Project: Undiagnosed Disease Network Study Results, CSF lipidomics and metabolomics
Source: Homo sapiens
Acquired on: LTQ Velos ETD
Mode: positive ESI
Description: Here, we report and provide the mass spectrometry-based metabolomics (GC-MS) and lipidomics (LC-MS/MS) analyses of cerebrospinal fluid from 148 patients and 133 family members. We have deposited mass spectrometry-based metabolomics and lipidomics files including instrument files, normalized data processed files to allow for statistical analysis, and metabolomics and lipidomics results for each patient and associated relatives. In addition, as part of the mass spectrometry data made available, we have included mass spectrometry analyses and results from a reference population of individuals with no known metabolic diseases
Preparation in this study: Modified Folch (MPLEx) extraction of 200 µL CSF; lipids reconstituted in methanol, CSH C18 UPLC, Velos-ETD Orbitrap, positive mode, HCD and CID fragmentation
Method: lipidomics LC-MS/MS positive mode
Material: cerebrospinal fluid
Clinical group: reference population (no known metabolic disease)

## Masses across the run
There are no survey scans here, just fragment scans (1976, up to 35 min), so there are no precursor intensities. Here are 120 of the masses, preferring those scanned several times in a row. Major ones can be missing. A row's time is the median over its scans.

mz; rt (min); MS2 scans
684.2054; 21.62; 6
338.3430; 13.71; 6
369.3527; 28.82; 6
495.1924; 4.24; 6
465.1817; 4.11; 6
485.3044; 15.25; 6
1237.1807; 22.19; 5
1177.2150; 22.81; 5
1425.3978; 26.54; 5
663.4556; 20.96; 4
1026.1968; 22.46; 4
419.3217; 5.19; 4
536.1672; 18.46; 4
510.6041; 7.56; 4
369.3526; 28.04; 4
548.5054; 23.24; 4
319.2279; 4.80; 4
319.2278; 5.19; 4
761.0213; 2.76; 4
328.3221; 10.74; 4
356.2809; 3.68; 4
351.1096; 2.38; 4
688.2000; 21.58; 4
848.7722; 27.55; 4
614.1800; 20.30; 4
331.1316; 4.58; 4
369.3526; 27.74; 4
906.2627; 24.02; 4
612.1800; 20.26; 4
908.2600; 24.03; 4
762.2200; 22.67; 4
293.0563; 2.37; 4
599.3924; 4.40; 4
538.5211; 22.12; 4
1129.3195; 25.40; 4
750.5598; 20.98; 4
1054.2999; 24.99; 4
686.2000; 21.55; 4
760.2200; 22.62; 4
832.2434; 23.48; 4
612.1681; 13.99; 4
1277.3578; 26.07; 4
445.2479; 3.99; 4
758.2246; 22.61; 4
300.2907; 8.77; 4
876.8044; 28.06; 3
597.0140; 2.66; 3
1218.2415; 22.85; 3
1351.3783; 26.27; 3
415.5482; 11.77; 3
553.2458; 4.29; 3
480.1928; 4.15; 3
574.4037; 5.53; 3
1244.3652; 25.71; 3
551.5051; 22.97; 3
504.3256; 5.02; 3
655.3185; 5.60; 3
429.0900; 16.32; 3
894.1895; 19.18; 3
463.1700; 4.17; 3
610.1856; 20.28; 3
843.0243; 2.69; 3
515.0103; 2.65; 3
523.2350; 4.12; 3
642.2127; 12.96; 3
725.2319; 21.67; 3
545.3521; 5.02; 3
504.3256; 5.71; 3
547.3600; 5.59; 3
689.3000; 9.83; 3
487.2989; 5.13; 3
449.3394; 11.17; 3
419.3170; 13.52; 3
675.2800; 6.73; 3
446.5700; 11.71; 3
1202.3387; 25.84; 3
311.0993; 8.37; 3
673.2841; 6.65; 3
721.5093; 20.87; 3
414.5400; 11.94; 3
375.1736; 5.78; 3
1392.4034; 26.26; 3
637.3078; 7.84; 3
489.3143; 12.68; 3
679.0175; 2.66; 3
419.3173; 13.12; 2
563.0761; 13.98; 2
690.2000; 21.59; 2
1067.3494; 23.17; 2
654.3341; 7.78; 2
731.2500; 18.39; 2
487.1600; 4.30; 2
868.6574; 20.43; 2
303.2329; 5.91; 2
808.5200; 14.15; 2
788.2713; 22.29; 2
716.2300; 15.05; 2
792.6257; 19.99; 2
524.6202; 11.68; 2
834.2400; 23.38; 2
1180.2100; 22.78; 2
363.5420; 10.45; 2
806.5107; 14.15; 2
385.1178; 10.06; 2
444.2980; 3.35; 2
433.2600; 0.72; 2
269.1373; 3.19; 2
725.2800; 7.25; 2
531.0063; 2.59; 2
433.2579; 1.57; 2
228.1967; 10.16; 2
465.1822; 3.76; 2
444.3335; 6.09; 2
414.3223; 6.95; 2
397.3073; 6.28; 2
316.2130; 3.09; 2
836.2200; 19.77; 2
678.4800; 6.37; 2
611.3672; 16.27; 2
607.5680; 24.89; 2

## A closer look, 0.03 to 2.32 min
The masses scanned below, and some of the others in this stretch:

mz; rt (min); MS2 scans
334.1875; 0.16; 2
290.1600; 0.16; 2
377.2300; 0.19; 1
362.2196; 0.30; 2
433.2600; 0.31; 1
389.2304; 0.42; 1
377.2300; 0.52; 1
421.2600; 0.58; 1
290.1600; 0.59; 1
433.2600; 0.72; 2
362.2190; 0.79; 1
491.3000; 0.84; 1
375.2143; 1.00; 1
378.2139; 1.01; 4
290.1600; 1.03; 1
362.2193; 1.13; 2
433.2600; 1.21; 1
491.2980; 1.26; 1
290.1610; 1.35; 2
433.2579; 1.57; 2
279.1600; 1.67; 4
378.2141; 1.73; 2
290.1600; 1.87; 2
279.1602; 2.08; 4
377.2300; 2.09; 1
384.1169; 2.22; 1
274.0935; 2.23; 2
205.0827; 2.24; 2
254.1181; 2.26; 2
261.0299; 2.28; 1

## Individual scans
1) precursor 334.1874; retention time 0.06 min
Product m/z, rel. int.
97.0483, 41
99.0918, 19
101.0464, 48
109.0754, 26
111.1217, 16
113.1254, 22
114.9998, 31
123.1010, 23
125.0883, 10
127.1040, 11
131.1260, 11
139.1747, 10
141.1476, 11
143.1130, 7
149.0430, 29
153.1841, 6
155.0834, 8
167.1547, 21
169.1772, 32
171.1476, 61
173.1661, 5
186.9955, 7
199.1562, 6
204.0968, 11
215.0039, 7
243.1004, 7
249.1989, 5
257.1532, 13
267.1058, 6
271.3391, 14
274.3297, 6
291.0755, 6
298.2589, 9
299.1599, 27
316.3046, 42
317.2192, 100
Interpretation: Fragments with one fitting formula: 167.1547 C10H19N2+, 99.0918 C5H11N2+.

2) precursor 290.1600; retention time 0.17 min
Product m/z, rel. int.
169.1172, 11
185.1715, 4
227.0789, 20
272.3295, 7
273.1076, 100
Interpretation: Composition C13H24NO6+; not identified further. This scan alone may not settle the call. Some main peaks are unassigned, so the spectrum may be mixed.

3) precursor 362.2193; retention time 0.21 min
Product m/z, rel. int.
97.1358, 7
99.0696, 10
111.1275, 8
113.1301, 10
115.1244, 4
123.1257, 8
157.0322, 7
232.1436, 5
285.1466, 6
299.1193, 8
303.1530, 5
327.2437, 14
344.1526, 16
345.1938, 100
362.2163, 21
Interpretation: Not annotated.

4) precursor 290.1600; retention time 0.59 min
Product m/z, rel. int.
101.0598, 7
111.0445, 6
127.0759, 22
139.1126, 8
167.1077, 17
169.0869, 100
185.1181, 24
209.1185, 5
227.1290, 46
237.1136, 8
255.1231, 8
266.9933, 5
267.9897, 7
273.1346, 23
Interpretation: Ion C13H24NO6+, likely [M+NH4]+ of C13H20O6; structure open. Confidence 0.90.
Chance of each structure for C13H20O6 [M+NH4]+:
6,8-dioxotridecanedioic acid, O=C(O)CCCCC(=O)CC(=O)CCCCC(=O)O 5%
CCC1CC(=O)OC(C)CC(=O)OC(C)CC(=O)O1 3%
CC(C)(CC(=O)CC(=O)CC(C)(C)C(=O)O)C(=O)O (in silico) 3%
something else 89%
Fragment ions:
273.1346 = C13H21O6+ loss of NH3
255.1231 = C13H19O5+ loss of H2O + NH3
227.1290 = C12H19O4+ loss of CH5NO2
185.1181 = C10H17O3+ loss of C3H7NO3
169.0869 = C9H13O3+ loss of C4H11NO3
167.1077 = C10H15O2+ loss of C3H9NO4
139.1126 = C9H15O+ loss of C4H9NO5
127.0759 = C7H11O2+ loss of C6H13NO4
111.0445 = C6H7O2+ loss of C7H17NO4
101.0598 = C5H9O2+ loss of C8H15NO4

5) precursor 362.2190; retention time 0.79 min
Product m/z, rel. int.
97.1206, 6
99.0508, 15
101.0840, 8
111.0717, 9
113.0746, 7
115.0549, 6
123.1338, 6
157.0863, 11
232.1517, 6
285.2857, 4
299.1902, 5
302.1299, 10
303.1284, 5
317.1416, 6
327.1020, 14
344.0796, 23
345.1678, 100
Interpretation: Fragments with one fitting formula: 157.0863 C8H13O3+, 115.0549 C9H7+.

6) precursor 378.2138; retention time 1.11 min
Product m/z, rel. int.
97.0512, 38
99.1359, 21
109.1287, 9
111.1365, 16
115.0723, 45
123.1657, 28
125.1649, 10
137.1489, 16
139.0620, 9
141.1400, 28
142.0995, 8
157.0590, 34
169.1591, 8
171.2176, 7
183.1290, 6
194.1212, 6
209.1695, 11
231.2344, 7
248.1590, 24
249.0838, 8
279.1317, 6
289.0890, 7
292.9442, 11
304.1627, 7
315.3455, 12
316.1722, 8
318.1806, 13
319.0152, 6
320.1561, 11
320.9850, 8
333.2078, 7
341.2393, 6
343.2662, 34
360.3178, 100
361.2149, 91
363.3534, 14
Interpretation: Fragments with one fitting formula: 169.1591 C11H21O+, 97.0512 C3H5N4+.

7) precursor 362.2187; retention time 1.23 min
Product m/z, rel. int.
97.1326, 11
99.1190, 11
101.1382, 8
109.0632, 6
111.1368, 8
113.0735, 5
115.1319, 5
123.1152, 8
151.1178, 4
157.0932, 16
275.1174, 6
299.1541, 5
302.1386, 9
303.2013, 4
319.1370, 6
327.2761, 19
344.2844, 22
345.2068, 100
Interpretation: Composition C17H32NO7+; not identified further. This scan alone may not settle the call. Some main peaks are unassigned, so the spectrum may be mixed.

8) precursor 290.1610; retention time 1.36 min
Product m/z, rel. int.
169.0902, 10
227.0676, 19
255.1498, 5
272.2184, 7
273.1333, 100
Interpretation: Best ion formula, uncertain: C13H24NO6+. This scan alone may not settle the call. Confidence 0.84.
Fragment ions:
273.1333 = C13H21O6+ loss of NH3

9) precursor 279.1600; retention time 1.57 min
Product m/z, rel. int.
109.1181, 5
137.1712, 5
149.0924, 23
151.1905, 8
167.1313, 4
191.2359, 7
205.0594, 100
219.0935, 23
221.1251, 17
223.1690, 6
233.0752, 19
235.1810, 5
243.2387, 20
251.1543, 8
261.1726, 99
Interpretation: Composition C16H23O4+; not identified further. This scan alone may not settle the call. Some main peaks are unassigned, so the spectrum may be mixed.

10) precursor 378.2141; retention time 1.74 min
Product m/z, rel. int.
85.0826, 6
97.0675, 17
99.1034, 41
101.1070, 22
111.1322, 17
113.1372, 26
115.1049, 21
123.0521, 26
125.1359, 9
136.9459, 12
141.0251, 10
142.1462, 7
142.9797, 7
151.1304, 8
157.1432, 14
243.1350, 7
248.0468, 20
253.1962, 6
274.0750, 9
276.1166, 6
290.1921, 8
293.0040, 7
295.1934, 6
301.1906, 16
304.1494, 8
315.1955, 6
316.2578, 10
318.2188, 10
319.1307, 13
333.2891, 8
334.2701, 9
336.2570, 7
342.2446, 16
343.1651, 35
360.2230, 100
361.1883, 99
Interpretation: Best ion formula, uncertain: C17H32NO8+. This scan alone may not settle the call.

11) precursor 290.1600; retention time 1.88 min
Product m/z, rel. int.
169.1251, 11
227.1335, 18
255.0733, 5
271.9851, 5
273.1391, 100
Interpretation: Composition C13H24NO6+; not identified further. This scan alone may not settle the call. Some main peaks are unassigned, so the spectrum may be mixed.

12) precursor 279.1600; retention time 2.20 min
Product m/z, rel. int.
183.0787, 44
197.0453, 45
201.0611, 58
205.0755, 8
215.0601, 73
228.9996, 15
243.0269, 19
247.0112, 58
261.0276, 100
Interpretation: Composition C16H23O4+; not identified further. This scan alone may not settle the call. Some main peaks are unassigned, so the spectrum may be mixed.

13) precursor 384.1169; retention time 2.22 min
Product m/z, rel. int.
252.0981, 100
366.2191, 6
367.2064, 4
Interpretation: Likely S-N6-succinyladenosine, O=C(O)CC(Nc1ncnc2c1ncn2C1OC(CO)C(O)C1O)C(=O)O (C14H17N5O8, [M+H]+). This scan alone may not settle the call. Confidence 0.77.
Chance of each structure for C14H17N5O8 [M+H]+:
S-N6-succinyladenosine, O=C(O)CC(Nc1ncnc2c1ncn2C1OC(CO)C(O)C1O)C(=O)O 77%
something else 23%
Fragment ions:
252.0981 = C11H14N3O4+ loss of C3H4N2O4

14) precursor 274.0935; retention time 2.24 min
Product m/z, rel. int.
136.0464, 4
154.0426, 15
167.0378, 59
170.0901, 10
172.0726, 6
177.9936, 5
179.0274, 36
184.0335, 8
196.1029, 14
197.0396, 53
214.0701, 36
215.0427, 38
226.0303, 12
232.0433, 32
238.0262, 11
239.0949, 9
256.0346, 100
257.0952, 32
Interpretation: Composition C11H16NO7+; not identified further. This scan alone may not settle the call. Some main peaks are unassigned, so the spectrum may be mixed.

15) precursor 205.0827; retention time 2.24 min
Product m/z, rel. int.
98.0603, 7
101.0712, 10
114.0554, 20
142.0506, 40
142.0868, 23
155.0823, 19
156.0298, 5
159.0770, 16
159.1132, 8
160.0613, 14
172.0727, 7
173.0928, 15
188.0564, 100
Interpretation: Ion C7H13N2O5+, likely [M+H]+ of C7H12N2O5; structure open. Confidence 0.73.
Fragment ions:
188.0564 = C7H10NO5+ loss of NH3
160.0613 = C6H10NO4+ loss of CH3NO
159.0770 = C6H11N2O3+ loss of CH2O2
156.0298 = C6H6NO4+
142.0506 = C6H8NO3+ loss of CH5NO2
114.0554 = C5H8NO2+ loss of C2H5NO3
101.0712 = C4H9N2O+ loss of C3H4O4
98.0603 = C5H8NO+ loss of C2H5NO4

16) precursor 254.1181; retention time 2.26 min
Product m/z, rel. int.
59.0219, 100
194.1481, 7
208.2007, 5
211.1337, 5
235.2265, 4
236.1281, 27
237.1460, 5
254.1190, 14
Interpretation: Best ion formula, uncertain: C16H16NO2+. This scan alone may not settle the call. Some main peaks are unassigned, so the spectrum may be mixed.

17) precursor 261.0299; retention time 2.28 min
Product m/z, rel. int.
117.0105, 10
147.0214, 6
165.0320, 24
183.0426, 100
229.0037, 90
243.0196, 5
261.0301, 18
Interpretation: Likely metal adduct ion. Confidence 0.72.

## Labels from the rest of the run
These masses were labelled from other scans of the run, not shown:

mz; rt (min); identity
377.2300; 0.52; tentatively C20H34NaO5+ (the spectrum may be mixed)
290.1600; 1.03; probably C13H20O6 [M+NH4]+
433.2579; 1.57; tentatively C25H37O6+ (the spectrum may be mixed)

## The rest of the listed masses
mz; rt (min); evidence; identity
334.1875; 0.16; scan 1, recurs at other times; not assigned (perhaps background, or a peak's tail)
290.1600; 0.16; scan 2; probably C13H24NO6+ (the spectrum may be mixed)
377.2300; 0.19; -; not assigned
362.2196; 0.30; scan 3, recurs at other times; not assigned (perhaps background, or a peak's tail)
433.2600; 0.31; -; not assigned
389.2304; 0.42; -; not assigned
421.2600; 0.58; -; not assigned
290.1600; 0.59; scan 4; probably C13H20O6 [M+NH4]+
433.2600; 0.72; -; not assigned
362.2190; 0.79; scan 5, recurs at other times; not assigned (perhaps background, or a peak's tail)
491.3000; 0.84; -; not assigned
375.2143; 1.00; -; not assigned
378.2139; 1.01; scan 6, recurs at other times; not assigned (perhaps background, or a peak's tail)
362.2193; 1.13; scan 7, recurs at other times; probably C17H32NO7+ (the spectrum may be mixed) (perhaps background, or a peak's tail)
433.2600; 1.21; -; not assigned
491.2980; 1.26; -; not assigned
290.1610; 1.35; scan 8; tentatively C13H24NO6+
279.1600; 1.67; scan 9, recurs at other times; probably C16H23O4+ (the spectrum may be mixed) (perhaps background, or a peak's tail)
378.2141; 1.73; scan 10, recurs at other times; tentatively C17H32NO8+ (perhaps background, or a peak's tail)
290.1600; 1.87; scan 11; probably C13H24NO6+ (the spectrum may be mixed)
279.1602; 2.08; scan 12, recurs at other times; probably C16H23O4+ (the spectrum may be mixed) (perhaps background, or a peak's tail)
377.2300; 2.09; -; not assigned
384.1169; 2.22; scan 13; likely S-N6-succinyladenosine, C14H17N5O8 [M+H]+
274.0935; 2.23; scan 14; probably C11H16NO7+ (the spectrum may be mixed)
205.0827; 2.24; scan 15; probably C7H12N2O5 [M+H]+
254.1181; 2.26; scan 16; tentatively C16H16NO2+ (the spectrum may be mixed)
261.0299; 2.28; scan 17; probably a metal adduct ion